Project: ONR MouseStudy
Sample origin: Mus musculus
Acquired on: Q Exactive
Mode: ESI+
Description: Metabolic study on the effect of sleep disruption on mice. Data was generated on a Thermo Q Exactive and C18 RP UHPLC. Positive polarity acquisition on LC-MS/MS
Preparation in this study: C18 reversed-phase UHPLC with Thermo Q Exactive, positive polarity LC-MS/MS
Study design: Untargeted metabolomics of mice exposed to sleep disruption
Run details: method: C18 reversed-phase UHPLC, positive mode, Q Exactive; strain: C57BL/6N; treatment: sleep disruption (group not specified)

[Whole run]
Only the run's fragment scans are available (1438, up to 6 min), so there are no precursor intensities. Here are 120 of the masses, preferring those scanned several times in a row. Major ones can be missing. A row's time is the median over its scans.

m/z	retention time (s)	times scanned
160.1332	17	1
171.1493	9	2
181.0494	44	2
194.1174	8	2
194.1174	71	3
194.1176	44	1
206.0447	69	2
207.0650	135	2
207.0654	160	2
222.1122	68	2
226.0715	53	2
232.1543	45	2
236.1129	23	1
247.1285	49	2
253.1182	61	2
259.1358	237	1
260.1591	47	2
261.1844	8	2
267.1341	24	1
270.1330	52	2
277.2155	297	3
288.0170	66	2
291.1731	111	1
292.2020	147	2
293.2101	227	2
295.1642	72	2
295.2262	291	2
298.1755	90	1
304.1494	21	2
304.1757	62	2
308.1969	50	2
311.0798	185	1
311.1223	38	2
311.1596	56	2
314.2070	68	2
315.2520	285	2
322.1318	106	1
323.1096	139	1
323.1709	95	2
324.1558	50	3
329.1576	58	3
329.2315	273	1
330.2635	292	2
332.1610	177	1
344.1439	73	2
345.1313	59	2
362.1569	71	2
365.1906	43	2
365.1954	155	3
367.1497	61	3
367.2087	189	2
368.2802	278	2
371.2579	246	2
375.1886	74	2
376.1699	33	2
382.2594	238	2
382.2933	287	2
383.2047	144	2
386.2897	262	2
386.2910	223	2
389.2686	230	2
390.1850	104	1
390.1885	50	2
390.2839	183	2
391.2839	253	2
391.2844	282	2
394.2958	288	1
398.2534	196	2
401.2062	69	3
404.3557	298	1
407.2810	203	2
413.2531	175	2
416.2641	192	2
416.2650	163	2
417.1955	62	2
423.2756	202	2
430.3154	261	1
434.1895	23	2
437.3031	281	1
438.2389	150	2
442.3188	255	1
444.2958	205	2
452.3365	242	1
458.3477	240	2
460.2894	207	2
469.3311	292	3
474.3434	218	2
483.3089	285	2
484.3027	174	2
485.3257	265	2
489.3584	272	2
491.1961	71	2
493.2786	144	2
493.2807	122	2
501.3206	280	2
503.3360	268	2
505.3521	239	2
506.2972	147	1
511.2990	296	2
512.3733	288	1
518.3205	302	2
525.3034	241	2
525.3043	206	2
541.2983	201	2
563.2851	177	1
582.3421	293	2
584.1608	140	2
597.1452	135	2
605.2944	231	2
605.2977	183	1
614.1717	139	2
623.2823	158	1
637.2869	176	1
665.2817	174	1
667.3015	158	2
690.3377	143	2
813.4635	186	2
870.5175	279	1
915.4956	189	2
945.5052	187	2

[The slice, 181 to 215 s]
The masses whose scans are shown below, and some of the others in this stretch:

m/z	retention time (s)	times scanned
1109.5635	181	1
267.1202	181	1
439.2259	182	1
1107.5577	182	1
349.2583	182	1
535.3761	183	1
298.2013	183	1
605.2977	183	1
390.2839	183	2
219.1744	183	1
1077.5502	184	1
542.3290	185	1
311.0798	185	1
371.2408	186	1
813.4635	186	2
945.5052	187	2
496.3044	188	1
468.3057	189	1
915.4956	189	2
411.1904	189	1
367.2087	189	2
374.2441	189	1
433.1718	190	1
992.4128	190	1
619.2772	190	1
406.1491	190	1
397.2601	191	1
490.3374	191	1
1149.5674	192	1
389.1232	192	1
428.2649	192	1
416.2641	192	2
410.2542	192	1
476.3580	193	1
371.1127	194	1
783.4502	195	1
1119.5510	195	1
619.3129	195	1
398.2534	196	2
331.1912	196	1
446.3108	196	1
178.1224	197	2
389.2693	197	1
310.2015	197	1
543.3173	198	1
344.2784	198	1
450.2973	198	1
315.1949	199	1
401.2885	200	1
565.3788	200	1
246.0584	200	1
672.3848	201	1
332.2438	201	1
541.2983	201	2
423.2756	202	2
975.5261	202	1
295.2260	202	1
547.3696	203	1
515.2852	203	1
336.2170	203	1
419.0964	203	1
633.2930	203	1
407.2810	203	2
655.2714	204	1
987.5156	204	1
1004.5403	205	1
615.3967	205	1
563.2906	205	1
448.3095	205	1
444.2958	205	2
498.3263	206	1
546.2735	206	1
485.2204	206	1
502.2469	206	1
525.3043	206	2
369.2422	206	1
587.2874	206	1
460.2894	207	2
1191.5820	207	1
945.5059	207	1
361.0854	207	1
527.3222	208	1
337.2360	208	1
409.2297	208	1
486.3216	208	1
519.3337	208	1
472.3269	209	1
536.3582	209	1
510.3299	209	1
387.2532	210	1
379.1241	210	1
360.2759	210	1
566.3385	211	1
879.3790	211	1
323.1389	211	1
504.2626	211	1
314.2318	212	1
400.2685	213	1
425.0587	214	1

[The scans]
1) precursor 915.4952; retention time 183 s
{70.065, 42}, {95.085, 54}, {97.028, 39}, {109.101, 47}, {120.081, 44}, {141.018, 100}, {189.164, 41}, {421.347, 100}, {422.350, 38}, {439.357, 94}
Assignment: Small ions: 120.081 C8H10N+, 109.101 C8H13+, 95.085 C7H11+, 70.065 C4H8N+. Possible markers: 120.081 (phenylalanine immonium), 70.065 (proline immonium). No formula scored well. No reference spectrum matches.

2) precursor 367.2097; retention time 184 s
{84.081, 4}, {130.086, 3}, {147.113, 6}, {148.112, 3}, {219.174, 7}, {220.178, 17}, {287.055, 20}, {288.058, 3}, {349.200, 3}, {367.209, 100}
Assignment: Neutral losses: H2O to 349.200. Small ions: 148.112 C10H14N+, 147.113 C6H15N2O2+, 84.081 C5H10N+. Possible markers: 84.081 (lysine or pipecolate immonium). No formula scored well. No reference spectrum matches.

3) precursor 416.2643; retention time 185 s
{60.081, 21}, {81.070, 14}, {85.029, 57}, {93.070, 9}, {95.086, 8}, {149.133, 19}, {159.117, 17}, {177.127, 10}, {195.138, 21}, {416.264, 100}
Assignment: Likely formula C21H37NO7 ([M+H]+, ion C21H38NO7+). Class: Fatty Acyls.
Peak assignments: 416.264 precursor; 195.138 C12H19O2+; 177.127 C12H17O+; 159.117 C12H15+; 149.133 C11H17+; 95.086 C7H11+; 93.070 C7H9+; 85.029 C4H5O2+; 81.070 C6H9+; 60.081 C3H10N+

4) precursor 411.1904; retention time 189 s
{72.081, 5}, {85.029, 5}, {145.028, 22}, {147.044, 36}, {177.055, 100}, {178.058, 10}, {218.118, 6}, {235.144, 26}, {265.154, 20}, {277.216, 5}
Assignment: [M+H]+ of C23H26N2O5, probably COc1cc(C=CC(=O)NCCCCNC(=O)C=Cc2ccc(O)cc2)ccc1O.
Chance of each structure for C23H26N2O5 [M+H]+: COc1cc(C=CC(=O)NCCCCNC(=O)C=Cc2ccc(O)cc2)ccc1O, p=0.71; Coumaroyl feruloylputrescine, COc1cc(C=CC(=O)N(CCCCN)C(=O)C=Cc2ccc(O)cc2)ccc1O, p=0.04; not listed, p=0.25
Peak assignments: 265.154 C14H21N2O3+; 235.144 C13H19N2O2+; 218.118 C13H16NO2+; 177.055 C10H9O3+ feruloyl acylium; 147.044 C9H7O2+ coumaroyl acylium; 145.028 C9H5O2+; 85.029 C4H5O2+; 72.081 C4H10N+

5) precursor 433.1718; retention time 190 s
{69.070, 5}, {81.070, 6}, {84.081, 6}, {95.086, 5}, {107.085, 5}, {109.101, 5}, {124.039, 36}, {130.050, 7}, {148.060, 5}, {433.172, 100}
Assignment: Comes out with scan 4, and the two masses fit one molecule, C23H26N2O5, as [M+H]+ there and [M+Na]+ here. So this ion is probably C23H26N2NaO5+.
Peak assignments: 433.172 precursor; 148.060 C5H10NO4+; 130.050 C5H8NO3+; 124.039 C6H6NO2+; 109.101 C8H13+; 107.085 C8H11+; 95.086 C7H11+; 84.081 C5H10N+; 81.070 C6H9+; 69.070 C5H9+

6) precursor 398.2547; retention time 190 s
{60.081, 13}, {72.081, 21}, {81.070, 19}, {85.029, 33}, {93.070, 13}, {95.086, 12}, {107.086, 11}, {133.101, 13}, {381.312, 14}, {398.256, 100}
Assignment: acylcarnitine; CAR 14:3;O2; C21H35NO6; [M+H]+.
Peak assignments: 398.256 precursor; 133.101 C10H13+; 107.086 C8H11+; 95.086 C7H11+; 93.070 C7H9+; 85.029 C4H5O2+; 81.070 C6H9+; 72.081 C4H10N+; 60.081 C3H10N+

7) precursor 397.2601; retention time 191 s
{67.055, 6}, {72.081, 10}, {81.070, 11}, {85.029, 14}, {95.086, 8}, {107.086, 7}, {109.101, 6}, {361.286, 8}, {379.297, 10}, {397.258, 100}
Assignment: Small ions: 109.101 C8H13+, 107.086 C8H11+, 95.086 C7H11+, 85.029 C4H5O2+, 81.070 C6H9+, 72.081 C4H10N+, 67.055 C5H7+. Ranked ion formulas (unconfirmed): C23H33N4O2+ 0.45. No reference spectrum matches.

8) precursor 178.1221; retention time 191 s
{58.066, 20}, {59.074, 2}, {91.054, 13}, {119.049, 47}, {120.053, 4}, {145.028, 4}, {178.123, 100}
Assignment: Composition C11H16NO+; not identified further. Class: Benzene and substituted derivatives.
Chance of each structure for C11H16NO [M]+: (3-formylphenyl)methyl-trimethylazanium, C[N+](C)(C)Cc1cccc(C=O)c1, p=0.34; (2-formylphenyl)methyl-trimethylazanium, C[N+](C)(C)Cc1ccccc1C=O, p=0.27; trimethyl(phenacyl)azanium, C[N+](C)(C)CC(=O)c1ccccc1, p=0.16; (4-formylphenyl)methyl-trimethylazanium, C[N+](C)(C)Cc1ccc(C=O)cc1, p=0.04; not listed, p=0.19
Peak assignments: 178.123 precursor; 119.049 C8H7O+; 91.054 C7H7+; 58.066 C3H8N+

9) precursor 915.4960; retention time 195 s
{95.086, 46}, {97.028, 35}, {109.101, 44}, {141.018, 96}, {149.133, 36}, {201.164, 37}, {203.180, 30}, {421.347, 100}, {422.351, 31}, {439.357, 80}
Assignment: Small ions: 149.133 C11H17+, 109.101 C8H13+, 95.086 C7H11+. No formula scored well. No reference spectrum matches.

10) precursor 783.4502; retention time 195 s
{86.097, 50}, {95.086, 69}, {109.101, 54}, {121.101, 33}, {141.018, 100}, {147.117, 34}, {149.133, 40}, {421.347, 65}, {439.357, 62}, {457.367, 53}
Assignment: Small ions: 149.133 C11H17+, 147.117 C11H15+, 109.101 C8H13+, 95.086 C7H11+, 86.097 C5H12N+. Possible markers: 86.097 (leucine or isoleucine immonium). No formula scored well. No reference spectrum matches.

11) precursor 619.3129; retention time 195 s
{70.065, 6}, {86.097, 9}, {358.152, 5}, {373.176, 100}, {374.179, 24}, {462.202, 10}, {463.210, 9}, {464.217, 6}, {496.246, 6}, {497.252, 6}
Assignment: Small ions: 86.097 C5H12N+, 70.065 C4H8N+. No formula scored well. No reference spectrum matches.

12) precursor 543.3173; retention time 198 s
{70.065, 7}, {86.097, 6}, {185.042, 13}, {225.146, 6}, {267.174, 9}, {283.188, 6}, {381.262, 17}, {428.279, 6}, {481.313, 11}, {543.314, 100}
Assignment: Small ions: 86.097 C5H12N+, 70.065 C4H8N+. Possible markers: 86.097 (leucine or isoleucine immonium), 70.065 (proline immonium). Ranked ion formulas (unconfirmed): C29H43N4O6+ 0.25. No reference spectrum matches.

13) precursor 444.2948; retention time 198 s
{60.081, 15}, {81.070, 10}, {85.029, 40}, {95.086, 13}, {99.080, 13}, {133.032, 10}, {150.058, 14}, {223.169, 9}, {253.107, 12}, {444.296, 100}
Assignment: Likely formula C23H41NO7 ([M+H]+, ion C23H42NO7+).
Peak assignments: 444.296 precursor; 223.169 C14H23O2+; 99.080 C6H11O+; 95.086 C7H11+; 85.029 C4H5O2+; 81.070 C6H9+; 60.081 C3H10N+

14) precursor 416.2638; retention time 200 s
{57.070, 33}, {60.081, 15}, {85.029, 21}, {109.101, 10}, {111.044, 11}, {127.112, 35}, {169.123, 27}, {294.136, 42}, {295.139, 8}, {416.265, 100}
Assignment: Ion formula probably C21H38NO7+.
Peak assignments: 416.265 precursor; 169.123 C10H17O2+; 127.112 C8H15O+; 111.044 C6H7O2+; 109.101 C8H13+; 85.029 C4H5O2+; 60.081 C3H10N+; 57.070 C4H9+

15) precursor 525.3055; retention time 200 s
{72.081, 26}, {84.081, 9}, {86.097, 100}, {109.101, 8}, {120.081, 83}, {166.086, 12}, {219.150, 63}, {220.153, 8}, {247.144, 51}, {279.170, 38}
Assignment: Likely formula C29H40N4O5 ([M+H]+, ion C29H41N4O5+).
Peak assignments: 279.170 C15H23N2O3+; 247.144 C14H19N2O2+; 219.150 C13H19N2O+; 166.086 C9H12NO2+; 120.081 C8H10N+; 109.101 C8H13+; 86.097 C5H12N+; 84.081 C5H10N+; 72.081 C4H10N+

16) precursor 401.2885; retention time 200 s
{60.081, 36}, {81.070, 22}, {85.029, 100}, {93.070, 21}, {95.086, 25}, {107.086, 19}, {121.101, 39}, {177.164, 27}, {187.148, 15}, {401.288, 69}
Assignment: Small ions: 107.086 C8H11+, 95.086 C7H11+, 93.070 C7H9+, 85.029 C4H5O2+, 81.070 C6H9+, 60.081 C3H10N+. Possible markers: 85.029 (the acylcarnitine marker). No formula scored well. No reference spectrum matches.

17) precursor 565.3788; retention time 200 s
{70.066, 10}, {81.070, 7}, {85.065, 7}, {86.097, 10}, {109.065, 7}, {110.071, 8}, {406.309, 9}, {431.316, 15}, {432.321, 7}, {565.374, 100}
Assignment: Small ions: 109.065 C7H9O+, 86.097 C5H12N+, 85.065 C5H9O+, 81.070 C6H9+, 70.066 C4H8N+. Possible markers: 86.097 (leucine or isoleucine immonium), 70.066 (proline immonium). No formula scored well. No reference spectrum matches.

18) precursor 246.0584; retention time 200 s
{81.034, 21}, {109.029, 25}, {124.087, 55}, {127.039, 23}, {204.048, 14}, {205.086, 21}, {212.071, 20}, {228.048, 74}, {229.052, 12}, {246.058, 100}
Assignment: Likely formula C13H11NO2S ([M+H]+, ion C13H12NO2S+).
Peak assignments: 246.058 precursor; 228.048 C13H10NOS+; 212.071 C13H10NO2+; 204.048 C11H10NOS+; 109.029 C6H5O2+; 81.034 C5H5O+

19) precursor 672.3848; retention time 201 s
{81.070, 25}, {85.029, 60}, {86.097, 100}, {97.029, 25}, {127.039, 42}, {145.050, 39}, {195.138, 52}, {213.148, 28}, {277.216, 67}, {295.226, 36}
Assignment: Small ions: 86.097 C5H12N+, 85.029 C4H5O2+, 81.070 C6H9+. Possible markers: 86.097 (leucine or isoleucine immonium). No formula scored well. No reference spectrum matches.

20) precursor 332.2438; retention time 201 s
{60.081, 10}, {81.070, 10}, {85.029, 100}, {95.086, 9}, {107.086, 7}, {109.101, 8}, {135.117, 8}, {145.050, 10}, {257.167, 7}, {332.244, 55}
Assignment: acylcarnitine; CAR 10:0;O; C17H33NO5; [M+H]+.
Peak assignments: 332.244 precursor; 145.050 C6H9O4+; 135.117 C10H15+; 109.101 C8H13+; 107.086 C8H11+; 95.086 C7H11+; 85.029 C4H5O2+; 81.070 C6H9+; 60.081 C3H10N+

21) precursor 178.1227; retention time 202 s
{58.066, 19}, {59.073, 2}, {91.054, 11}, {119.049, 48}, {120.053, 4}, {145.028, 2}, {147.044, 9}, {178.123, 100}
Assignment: Composition C11H16NO+; not identified further. Class: Benzene and substituted derivatives.
Chance of each structure for C11H16NO [M]+: (3-formylphenyl)methyl-trimethylazanium, C[N+](C)(C)Cc1cccc(C=O)c1, p=0.34; (2-formylphenyl)methyl-trimethylazanium, C[N+](C)(C)Cc1ccccc1C=O, p=0.27; trimethyl(phenacyl)azanium, C[N+](C)(C)CC(=O)c1ccccc1, p=0.16; (4-formylphenyl)methyl-trimethylazanium, C[N+](C)(C)Cc1ccc(C=O)cc1, p=0.04; not listed, p=0.19
Peak assignments: 178.123 precursor; 119.049 C8H7O+; 91.054 C7H7+; 58.066 C3H8N+

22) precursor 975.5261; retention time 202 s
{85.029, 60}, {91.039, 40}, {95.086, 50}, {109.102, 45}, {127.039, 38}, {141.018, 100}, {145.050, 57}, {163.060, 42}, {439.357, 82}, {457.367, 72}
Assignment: Small ions: 109.102 C8H13+, 95.086 C7H11+, 91.039 C3H7O3+, 85.029 C4H5O2+. No formula scored well. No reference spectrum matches.

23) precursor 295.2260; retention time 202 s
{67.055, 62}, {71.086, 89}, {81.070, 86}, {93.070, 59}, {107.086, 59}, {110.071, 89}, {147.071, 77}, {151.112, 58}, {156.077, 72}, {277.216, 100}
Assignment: Neutral losses: H2O to 277.216. Small ions: 151.112 C10H15O+, 107.086 C8H11+, 93.070 C7H9+, 81.070 C6H9+, 71.086 C5H11+, 67.055 C5H7+. No formula scored well. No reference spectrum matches.

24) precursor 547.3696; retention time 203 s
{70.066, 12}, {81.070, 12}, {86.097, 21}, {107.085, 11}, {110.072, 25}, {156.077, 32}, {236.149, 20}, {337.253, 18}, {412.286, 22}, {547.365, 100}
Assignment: Small ions: 107.085 C8H11+, 86.097 C5H12N+, 81.070 C6H9+, 70.066 C4H8N+. Possible markers: 86.097 (leucine or isoleucine immonium), 70.066 (proline immonium). No formula scored well. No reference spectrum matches.

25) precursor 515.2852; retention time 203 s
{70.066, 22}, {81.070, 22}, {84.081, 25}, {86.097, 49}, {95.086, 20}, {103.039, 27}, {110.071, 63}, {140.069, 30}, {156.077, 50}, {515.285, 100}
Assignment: Ion formula probably C26H44NO7S+. What was isolated is the M+1 isotope of that ion.

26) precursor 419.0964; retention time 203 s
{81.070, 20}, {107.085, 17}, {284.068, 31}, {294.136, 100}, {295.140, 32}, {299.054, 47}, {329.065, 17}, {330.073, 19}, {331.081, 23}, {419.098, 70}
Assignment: Small ions: 107.085 C8H11+, 81.070 C6H9+. No formula scored well. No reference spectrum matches.

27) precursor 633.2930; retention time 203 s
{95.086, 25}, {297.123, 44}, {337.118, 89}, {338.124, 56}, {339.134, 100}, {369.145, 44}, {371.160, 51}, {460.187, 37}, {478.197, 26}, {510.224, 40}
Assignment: Tentatively C=CC1=C(C)C(Cc2[nH]c(C3c4[nH]c(CC5NC(=O)C(C)=C5CCO)c(C)c4C(=O)C3C(=O)OC)c(CCC(=O)O)c2C)NC1=O (C34H40N4O8, [M+H]+).
Chance of each structure for C34H40N4O8 [M+H]+: C=CC1=C(C)C(Cc2[nH]c(C3c4[nH]c(CC5NC(=O)C(C)=C5CCO)c(C)c4C(=O)C3C(=O)OC)c(CCC(=O)O)c2C)NC1=O, p=0.69; not listed, p=0.31
Peak assignments: 510.224 C27H32N3O7+; 478.197 C26H28N3O6+; 460.187 C26H26N3O5+; 371.160 C20H23N2O5+; 369.145 C20H21N2O5+; 339.134 C19H19N2O4+; 338.124 C16H20NO7+; 337.118 C19H17N2O4+; 297.123 C17H17N2O3+; 95.086 C7H11+

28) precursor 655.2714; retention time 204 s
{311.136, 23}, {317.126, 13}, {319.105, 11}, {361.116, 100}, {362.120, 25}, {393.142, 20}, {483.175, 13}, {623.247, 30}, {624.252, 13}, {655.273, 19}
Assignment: Elutes with scan 27, and the two masses fit one molecule, C34H40N4O8, as [M+H]+ there and [M+Na]+ here. Tentatively C=CC1=C(C)C(Cc2[nH]c(C3c4[nH]c(CC5NC(=O)C(C)=C5CCO)c(C)c4C(=O)C3C(=O)OC)c(CCC(=O)O)c2C)NC1=O (C34H40N4O8, [M+Na]+).
Chance of each structure for C34H40N4O8 [M+Na]+: C=CC1=C(C)C(Cc2[nH]c(C3c4[nH]c(CC5NC(=O)C(C)=C5CCO)c(C)c4C(=O)C3C(=O)OC)c(CCC(=O)O)c2C)NC1=O, p=0.70; not listed, p=0.30
Peak assignments: 655.273 precursor; 623.247 C33H36N4NaO7+

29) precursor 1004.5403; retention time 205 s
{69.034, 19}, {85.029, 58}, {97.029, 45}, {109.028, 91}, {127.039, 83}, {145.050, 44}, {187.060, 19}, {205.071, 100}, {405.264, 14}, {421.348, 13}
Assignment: Likely formula C49H78O20 ([M+NH4]+, ion C49H82NO20+).
Peak assignments: 421.348 C30H45O+; 405.264 C24H37O5+; 205.071 C8H13O6+; 187.060 C8H11O5+; 145.050 C6H9O4+; 127.039 C6H7O3+; 109.028 C6H5O2+; 97.029 C5H5O2+; 85.029 C4H5O2+; 69.034 C4H5O+

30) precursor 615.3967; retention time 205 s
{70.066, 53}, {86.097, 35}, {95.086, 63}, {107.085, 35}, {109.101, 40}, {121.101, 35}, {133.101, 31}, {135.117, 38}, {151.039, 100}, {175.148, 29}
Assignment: Small ions: 135.117 C10H15+, 133.101 C10H13+, 109.101 C8H13+, 107.085 C8H11+, 95.086 C7H11+, 86.097 C5H12N+, 70.066 C4H8N+. Possible markers: 86.097 (leucine or isoleucine immonium), 70.066 (proline immonium). No formula scored well. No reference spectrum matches.

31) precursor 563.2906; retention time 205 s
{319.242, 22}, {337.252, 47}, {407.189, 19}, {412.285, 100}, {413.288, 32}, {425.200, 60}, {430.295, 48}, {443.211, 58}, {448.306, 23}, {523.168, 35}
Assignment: No formula scored well. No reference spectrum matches.

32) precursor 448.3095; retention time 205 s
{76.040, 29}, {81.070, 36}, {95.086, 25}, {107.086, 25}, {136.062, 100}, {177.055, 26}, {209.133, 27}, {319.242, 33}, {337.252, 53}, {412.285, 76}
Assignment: Small ions: 107.086 C8H11+, 95.086 C7H11+, 81.070 C6H9+, 76.040 C2H6NO2+. No formula scored well. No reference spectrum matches.

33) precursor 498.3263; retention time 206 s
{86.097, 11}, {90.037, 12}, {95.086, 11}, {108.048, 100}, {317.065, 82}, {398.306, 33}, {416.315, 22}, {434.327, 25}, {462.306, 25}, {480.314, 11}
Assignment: Ion formula probably C27H48NO5S+.
Peak assignments: 480.314 C27H46NO4S+; 462.306 C27H44NO3S+; 434.327 C26H44NO4+; 416.315 C26H42NO3+; 108.048 C3H10NOS+; 95.086 C7H11+; 90.037 C3H8NS+; 86.097 C5H12N+

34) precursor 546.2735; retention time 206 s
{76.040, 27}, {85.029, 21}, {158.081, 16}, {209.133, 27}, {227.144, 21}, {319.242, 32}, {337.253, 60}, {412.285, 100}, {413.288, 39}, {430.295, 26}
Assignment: Composition C26H44NO9S+; not identified further.
Peak assignments: 337.253 C24H33O+; 319.242 C24H31+; 227.144 C16H19O+; 209.133 C16H17+; 158.081 C7H12NO3+; 85.029 C4H5O2+; 76.040 C2H6NO2+

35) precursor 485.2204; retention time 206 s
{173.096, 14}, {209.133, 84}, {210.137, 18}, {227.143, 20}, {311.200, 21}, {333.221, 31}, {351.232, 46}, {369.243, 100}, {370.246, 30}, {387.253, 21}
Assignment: Likely formula C24H36O8S ([M+H]+, ion C24H37O8S+).

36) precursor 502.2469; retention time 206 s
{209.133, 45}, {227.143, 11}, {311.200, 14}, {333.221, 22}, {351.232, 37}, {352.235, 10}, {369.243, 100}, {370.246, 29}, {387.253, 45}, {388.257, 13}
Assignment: Appears at about the same time as scan 35, and together they fit one molecule, C24H36O8S, as [M+H]+ there and [M+NH4]+ here. The ion is then C24H40NO8S+.

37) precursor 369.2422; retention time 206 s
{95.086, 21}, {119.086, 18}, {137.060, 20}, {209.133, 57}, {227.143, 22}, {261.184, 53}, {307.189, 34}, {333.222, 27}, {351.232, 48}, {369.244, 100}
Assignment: Ion formula probably C24H33O3+.
Peak assignments: 369.244 precursor; 351.232 C24H31O2+; 333.222 C24H29O+; 261.184 C17H25O2+; 227.143 C16H19O+; 209.133 C16H17+; 137.060 C8H9O2+; 119.086 C9H11+; 95.086 C7H11+

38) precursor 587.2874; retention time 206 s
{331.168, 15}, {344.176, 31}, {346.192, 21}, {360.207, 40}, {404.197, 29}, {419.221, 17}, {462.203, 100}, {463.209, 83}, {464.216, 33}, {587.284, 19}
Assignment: Likely formula C33H38N4O6 ([M+H]+, ion C33H39N4O6+). Class: Tetrapyrroles and derivatives.
Chance of each structure for C33H38N4O6 [M+H]+: C=CC1=C(C)C(=O)NC1=CC1=NC(=Cc2[nH]c(CC3NC(=O)C(CC)=C3C)c(C)c2CCC(=O)O)C(CCC(=O)O)=C1C (in silico), p=0.12; not listed, p=0.88
Peak assignments: 587.284 precursor; 464.216 C26H30N3O5+; 463.209 C28H31O6+; 462.203 C26H28N3O5+; 404.197 C24H26N3O3+; 360.207 C23H26N3O+; 346.192 C22H24N3O+; 344.176 C22H22N3O+; 331.168 C23H23O2+

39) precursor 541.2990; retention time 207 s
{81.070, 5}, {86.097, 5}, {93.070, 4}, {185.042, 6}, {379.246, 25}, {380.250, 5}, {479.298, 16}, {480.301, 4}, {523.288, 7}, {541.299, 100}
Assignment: Neutral losses: H2O to 523.288, C6H10O5 to 379.246. Small ions: 93.070 C7H9+, 86.097 C5H12N+, 81.070 C6H9+. Possible markers: 86.097 (leucine or isoleucine immonium). No formula scored well. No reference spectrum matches.

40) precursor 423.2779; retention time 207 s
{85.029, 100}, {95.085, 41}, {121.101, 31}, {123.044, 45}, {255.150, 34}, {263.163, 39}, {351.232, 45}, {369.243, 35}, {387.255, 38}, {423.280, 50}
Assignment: Small ions: 95.085 C7H11+, 85.029 C4H5O2+. No formula scored well. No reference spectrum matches.

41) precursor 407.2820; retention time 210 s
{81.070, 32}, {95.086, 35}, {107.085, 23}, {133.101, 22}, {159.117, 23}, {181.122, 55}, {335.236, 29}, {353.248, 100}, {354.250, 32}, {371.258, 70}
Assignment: Likely formula C24H38O5 ([M+H]+, ion C24H39O5+).
Peak assignments: 371.258 C24H35O3+; 353.248 C24H33O2+; 335.236 C24H31O+; 181.122 C11H17O2+; 159.117 C12H15+; 133.101 C10H13+; 107.085 C8H11+; 95.086 C7H11+; 81.070 C6H9+

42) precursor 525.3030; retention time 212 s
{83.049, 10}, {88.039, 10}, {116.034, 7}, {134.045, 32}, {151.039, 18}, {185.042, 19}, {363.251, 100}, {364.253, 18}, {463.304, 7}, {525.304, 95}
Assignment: Neutral losses: C6H10O5 to 363.251. Small ions: 116.034 C4H6NO3+, 88.039 C3H6NO2+. No formula scored well. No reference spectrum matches.

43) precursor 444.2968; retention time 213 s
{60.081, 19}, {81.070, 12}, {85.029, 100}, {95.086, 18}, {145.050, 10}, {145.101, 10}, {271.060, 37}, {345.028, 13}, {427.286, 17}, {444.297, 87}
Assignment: Likely formula C23H41NO7 ([M+H]+, ion C23H42NO7+).
Peak assignments: 444.297 precursor; 145.101 C11H13+; 145.050 C6H9O4+; 95.086 C7H11+; 85.029 C4H5O2+; 81.070 C6H9+; 60.081 C3H10N+

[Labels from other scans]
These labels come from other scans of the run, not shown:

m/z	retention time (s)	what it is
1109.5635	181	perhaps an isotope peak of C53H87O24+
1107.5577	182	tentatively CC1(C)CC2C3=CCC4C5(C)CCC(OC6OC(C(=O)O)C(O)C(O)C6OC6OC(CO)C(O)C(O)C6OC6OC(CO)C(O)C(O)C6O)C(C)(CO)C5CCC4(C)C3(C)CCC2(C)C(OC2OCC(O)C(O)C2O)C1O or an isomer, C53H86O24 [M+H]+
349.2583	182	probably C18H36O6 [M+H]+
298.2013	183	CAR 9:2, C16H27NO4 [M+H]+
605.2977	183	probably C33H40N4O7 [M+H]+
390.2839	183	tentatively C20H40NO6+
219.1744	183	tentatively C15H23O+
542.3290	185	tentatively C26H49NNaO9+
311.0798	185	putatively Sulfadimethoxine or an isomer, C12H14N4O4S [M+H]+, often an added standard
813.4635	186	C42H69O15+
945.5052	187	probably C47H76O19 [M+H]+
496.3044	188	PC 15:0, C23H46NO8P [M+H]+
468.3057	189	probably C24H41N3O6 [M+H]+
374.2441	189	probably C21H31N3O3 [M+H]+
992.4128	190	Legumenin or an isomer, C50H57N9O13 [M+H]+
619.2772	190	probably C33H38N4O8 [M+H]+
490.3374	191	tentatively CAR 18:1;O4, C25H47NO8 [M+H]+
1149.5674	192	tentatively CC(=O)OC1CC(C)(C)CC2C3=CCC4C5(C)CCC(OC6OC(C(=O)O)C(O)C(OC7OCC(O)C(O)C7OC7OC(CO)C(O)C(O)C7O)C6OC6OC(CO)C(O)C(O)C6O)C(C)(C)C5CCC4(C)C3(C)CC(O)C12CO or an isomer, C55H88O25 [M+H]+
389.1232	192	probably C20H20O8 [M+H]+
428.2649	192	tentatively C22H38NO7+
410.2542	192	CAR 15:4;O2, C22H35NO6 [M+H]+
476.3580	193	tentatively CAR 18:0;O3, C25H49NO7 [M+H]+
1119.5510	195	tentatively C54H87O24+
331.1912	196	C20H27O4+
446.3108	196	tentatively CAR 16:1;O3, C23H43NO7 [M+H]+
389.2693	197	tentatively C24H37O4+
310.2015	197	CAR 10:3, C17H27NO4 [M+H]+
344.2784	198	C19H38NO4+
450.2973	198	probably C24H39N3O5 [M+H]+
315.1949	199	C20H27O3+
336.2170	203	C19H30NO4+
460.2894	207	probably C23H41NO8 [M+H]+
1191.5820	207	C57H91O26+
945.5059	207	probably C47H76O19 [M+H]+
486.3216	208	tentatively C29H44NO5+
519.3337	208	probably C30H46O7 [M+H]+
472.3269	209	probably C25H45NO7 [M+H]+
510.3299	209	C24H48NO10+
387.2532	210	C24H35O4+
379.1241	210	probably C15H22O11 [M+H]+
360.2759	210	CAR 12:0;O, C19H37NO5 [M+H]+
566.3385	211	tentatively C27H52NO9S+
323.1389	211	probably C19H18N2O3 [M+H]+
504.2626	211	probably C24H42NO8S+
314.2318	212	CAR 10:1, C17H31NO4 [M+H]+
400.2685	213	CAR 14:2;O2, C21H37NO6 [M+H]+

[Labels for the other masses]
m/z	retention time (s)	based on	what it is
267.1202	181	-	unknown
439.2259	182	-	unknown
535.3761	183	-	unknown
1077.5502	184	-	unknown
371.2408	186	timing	probably [M+Na]+ of the molecule that gives 349.2583 (C18H36O6)
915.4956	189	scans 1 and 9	unknown
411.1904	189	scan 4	likely COc1cc(C=CC(=O)NCCCCNC(=O)C=Cc2ccc(O)cc2)ccc1O, C23H26N2O5 [M+H]+
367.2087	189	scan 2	unknown
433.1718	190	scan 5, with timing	probably [M+Na]+ of the molecule that gives 411.1904 (C23H26N2O5)
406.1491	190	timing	probably [M+NH4]+ of the molecule that gives 389.1232 (C20H20O8)
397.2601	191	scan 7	unknown
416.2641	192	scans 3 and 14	probably C21H37NO7 [M+H]+
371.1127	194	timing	probably [M+H-H2O]+ of the molecule that gives 389.1232 (C20H20O8)
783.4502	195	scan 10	unknown
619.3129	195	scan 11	unknown
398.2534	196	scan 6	CAR 14:3;O2, C21H35NO6 [M+H]+
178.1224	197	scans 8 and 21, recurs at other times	C11H16NO+ (perhaps background, or a peak's tail)
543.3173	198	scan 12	unknown
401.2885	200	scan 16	unknown
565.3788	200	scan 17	unknown
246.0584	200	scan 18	probably C13H11NO2S [M+H]+
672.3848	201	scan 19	unknown
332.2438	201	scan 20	CAR 10:0;O, C17H33NO5 [M+H]+
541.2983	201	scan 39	unknown
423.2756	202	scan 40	unknown
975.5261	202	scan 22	unknown
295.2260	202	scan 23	unknown
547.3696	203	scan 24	unknown
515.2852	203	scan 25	perhaps an isotope peak of C26H44NO7S+
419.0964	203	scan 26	unknown
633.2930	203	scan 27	tentatively C=CC1=C(C)C(Cc2[nH]c(C3c4[nH]c(CC5NC(=O)C(C)=C5CCO)c(C)c4C(=O)C3C(=O)OC)c(CCC(=O)O)c2C)NC1=O, C34H40N4O8 [M+H]+
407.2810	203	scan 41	probably C24H38O5 [M+H]+
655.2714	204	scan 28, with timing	probably [M+Na]+ of the molecule that gives 633.2930 (C34H40N4O8)
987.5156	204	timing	probably [M+H]+ of the molecule that gives 1004.5403 (C49H78O20)
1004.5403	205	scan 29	probably C49H78O20 [M+NH4]+
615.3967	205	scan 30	unknown
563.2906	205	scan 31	unknown
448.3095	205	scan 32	unknown
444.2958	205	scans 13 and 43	probably C23H41NO7 [M+H]+
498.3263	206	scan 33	tentatively C27H48NO5S+
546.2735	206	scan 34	C26H44NO9S+
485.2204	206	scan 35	probably C24H36O8S [M+H]+
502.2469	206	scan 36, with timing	probably [M+NH4]+ of the molecule that gives 485.2204 (C24H36O8S)
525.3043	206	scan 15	probably C29H40N4O5 [M+H]+
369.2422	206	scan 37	tentatively C24H33O3+
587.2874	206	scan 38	probably C33H38N4O6 [M+H]+
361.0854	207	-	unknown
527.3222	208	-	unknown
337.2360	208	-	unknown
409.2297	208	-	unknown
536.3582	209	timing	probably [M+NH4]+ of the molecule that gives 519.3337 (C30H46O7)
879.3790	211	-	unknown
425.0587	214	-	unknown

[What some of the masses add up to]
- At 182 s, 2 masses probably come from one molecule, C18H36O6: 349.2583 [M+H]+ and 371.2408 [M+Na]+.
- At 189 s, 2 masses probably come from one molecule, likely COc1cc(C=CC(=O)NCCCCNC(=O)C=Cc2ccc(O)cc2)ccc1O (C23H26N2O5): 411.1904 [M+H]+ and 433.1718 [M+Na]+.
- At 192 s, 3 masses probably come from one molecule, C20H20O8: 389.1232 [M+H]+, 406.1491 [M+NH4]+ and 371.1127 [M+H-H2O]+.
- At 203 s, 2 masses probably come from one molecule, tentatively C=CC1=C(C)C(Cc2[nH]c(C3c4[nH]c(CC5NC(=O)C(C)=C5CCO)c(C)c4C(=O)C3C(=O)OC)c(CCC(=O)O)c2C)NC1=O (C34H40N4O8): 633.2930 [M+H]+ and 655.2714 [M+Na]+.
- At 205 s, 2 masses probably come from one molecule, C49H78O20: 1004.5403 [M+NH4]+ and 987.5156 [M+H]+.
- At 206 s, 2 masses probably come from one molecule, C24H36O8S: 485.2204 [M+H]+ and 502.2469 [M+NH4]+.
- At 208 s, 2 masses probably come from one molecule, C30H46O7: 519.3337 [M+H]+ and 536.3582 [M+NH4]+.